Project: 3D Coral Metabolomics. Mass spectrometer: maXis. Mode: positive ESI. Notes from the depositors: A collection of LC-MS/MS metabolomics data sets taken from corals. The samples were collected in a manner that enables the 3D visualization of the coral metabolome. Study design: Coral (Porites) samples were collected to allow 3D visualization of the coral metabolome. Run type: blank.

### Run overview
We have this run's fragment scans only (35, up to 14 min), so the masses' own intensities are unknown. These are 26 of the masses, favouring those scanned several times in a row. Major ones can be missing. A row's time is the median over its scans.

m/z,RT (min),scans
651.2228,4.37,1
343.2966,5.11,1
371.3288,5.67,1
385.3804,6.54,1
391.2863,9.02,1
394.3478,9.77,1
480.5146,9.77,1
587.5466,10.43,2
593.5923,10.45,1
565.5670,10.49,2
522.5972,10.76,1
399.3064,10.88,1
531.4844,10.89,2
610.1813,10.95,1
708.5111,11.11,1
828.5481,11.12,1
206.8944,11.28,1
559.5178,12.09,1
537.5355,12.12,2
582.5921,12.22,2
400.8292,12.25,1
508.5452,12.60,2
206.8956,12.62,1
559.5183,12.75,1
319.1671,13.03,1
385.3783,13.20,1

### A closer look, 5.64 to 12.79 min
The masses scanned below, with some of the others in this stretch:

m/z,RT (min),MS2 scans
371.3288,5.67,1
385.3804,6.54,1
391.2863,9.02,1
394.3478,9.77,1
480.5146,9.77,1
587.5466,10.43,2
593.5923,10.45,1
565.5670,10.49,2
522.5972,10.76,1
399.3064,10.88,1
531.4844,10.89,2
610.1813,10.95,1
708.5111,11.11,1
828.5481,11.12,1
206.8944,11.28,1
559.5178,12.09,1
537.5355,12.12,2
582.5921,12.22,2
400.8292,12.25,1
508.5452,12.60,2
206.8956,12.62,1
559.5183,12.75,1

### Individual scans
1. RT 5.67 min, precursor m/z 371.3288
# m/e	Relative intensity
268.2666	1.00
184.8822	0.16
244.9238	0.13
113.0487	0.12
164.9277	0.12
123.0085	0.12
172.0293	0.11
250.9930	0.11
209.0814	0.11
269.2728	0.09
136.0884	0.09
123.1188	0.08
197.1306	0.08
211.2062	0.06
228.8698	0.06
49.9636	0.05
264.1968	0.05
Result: Tentative composition C21H43N2O3+. This scan alone may not settle the call. Much of the strong signal is not assigned to this ion.

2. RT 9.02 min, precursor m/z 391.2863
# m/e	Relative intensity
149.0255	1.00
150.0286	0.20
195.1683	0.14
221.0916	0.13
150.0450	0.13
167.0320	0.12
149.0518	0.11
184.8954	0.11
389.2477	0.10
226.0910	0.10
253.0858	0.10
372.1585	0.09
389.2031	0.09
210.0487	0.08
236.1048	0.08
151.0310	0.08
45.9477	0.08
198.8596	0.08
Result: Tentative composition C24H39O4+. Much of the strong signal is not assigned to this ion.

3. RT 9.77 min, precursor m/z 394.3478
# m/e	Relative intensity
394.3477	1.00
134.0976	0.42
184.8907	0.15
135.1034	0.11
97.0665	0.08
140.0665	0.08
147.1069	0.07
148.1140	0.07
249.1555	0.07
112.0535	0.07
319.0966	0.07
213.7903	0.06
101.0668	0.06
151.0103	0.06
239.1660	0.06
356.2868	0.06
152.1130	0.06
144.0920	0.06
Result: Composition C28H44N+; not identified further. This scan alone may not settle the call.

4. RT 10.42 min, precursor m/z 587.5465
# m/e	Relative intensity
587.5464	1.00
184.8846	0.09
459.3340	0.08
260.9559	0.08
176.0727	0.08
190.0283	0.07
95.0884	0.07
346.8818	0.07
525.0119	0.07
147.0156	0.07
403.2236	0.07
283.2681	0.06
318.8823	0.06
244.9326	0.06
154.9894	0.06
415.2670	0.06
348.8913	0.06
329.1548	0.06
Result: Tentative composition C36H72N2NaO2+. Another ion of the same compound would help confirm this.

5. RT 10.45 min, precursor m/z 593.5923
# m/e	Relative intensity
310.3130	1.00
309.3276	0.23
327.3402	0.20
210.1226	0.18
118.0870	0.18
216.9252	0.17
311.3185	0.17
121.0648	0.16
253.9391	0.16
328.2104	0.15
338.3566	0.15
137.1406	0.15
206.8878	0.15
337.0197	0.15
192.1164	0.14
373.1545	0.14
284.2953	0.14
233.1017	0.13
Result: Tentative composition C38H77N2O2+. This scan alone may not settle the call. Much of the strong signal is not assigned to this ion.

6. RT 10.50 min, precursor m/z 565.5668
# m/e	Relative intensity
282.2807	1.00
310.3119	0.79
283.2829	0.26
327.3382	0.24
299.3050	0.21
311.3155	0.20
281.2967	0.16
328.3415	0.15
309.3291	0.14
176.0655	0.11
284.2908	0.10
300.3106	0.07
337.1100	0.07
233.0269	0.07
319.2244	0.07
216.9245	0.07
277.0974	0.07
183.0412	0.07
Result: Tentative composition C36H73N2O2+. (p = 0.58).
Possible structures for C36H72N2O2 [M+H]+ (probability): N-[2-(hexadecanoylamino)ethyl]octadecanamide, CCCCCCCCCCCCCCCCCC(=O)NCCNC(=O)CCCCCCCCCCCCCCC 21%; N-[4-(hexadecanoylamino)butyl]hexadecanamide, CCCCCCCCCCCCCCCC(=O)NCCCCNC(=O)CCCCCCCCCCCCCCC 9%; other 70%
Annotated peaks: 327.3382 C20H43N2O+; 310.3119 C20H40NO+; 299.3050 C18H39N2O+; 282.2807 C18H36NO+; 281.2967 C18H37N2+

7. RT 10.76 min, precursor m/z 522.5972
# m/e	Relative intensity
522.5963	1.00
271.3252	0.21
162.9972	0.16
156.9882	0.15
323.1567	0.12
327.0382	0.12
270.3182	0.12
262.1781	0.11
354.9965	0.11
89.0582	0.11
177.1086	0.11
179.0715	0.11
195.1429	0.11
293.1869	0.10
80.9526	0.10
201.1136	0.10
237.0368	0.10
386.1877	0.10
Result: Tentative composition C36H76N+. Much of the strong signal is not assigned to this ion.

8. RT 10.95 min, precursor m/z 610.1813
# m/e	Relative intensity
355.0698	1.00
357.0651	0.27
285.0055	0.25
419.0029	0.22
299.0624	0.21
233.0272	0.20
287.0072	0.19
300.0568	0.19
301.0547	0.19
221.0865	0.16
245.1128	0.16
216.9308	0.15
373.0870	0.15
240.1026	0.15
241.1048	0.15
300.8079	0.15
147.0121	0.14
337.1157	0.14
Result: Likely siloxane background ion. This scan alone may not settle the call. (p = 0.93)

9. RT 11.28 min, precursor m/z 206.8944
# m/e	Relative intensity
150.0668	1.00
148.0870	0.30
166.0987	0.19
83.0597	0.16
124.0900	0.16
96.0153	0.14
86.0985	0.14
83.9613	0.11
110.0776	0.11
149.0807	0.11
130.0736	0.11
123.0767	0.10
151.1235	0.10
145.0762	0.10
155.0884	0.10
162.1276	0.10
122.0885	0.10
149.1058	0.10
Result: Unassigned.

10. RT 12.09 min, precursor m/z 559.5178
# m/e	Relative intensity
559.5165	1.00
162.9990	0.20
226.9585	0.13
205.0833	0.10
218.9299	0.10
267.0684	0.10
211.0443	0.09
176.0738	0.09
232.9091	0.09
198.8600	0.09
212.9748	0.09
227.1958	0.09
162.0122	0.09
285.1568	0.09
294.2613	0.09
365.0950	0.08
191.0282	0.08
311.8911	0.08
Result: Tentative composition C34H68N2NaO2+. Another ion of the same compound would help confirm this.

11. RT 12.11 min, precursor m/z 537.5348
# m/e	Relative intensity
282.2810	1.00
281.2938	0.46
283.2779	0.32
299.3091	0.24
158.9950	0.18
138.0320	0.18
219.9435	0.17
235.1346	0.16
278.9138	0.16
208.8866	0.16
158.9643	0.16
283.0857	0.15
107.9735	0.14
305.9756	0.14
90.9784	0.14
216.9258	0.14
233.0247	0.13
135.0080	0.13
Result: C34H69N2O2+; most likely C34H68N2O2 as [M+H]+. No structure assigned. Much of the strong signal is not assigned to this ion.

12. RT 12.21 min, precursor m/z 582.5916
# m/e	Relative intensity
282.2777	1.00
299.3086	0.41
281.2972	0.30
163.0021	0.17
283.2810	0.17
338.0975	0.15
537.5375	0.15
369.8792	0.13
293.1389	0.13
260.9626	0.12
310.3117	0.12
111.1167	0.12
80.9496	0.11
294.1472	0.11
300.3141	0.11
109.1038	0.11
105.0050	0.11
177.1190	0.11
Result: Mass differences fit C2H7N to 537.5375. Low-mass fragments fit 111.1167 C8H15+.

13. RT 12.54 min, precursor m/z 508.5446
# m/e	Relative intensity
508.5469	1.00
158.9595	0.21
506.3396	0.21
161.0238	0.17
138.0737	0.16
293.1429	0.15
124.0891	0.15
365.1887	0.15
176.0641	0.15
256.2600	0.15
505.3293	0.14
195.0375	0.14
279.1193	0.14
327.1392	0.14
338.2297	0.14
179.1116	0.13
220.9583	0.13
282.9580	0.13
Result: Tentative composition C34H70NO+. This scan alone may not settle the call. Much of the strong signal is not assigned to this ion.

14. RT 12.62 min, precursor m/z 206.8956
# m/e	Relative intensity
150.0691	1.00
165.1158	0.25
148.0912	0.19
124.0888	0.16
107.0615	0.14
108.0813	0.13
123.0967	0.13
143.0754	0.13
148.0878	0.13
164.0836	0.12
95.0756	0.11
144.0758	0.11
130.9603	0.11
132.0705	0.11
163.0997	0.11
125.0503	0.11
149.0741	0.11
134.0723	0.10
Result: Tentative composition C5HBrKN2+. Much of the strong signal is not assigned to this ion.

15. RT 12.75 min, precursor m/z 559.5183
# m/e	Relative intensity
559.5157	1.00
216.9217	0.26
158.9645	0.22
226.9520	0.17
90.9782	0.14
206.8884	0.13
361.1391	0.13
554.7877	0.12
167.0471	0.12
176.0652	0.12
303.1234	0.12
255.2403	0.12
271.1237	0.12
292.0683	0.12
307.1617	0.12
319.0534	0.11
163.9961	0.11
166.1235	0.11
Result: Tentative composition C34H68N2NaO2+. Another ion of the same compound would help confirm this.

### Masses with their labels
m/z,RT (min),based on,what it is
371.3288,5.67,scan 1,tentatively C21H43N2O3+ (the spectrum may be mixed)
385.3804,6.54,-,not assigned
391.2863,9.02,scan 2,tentatively C24H39O4+ (the spectrum may be mixed)
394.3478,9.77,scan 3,probably C28H44N+
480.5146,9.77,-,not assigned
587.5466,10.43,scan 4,tentatively C36H72N2NaO2+
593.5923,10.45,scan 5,tentatively C38H77N2O2+ (the spectrum may be mixed)
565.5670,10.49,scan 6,tentatively C36H73N2O2+
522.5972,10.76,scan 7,tentatively C36H76N+ (the spectrum may be mixed)
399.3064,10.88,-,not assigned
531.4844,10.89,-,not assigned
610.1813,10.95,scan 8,probably a siloxane background ion
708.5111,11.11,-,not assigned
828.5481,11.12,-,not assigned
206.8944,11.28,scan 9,not assigned
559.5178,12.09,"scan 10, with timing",probably [M+Na]+ of the molecule that gives 537.5355 (C34H68N2O2)
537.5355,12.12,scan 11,probably C34H68N2O2 [M+H]+ (the spectrum may be mixed)
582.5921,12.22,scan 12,not assigned
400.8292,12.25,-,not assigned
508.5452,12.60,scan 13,tentatively C34H70NO+ (the spectrum may be mixed)
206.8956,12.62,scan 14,tentatively C5HBrKN2+ (the spectrum may be mixed)
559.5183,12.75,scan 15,tentatively C34H68N2NaO2+

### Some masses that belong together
- At 12.12 min, 2 masses probably come from one molecule, C34H68N2O2: 537.5355 [M+H]+ and 559.5178 [M+Na]+.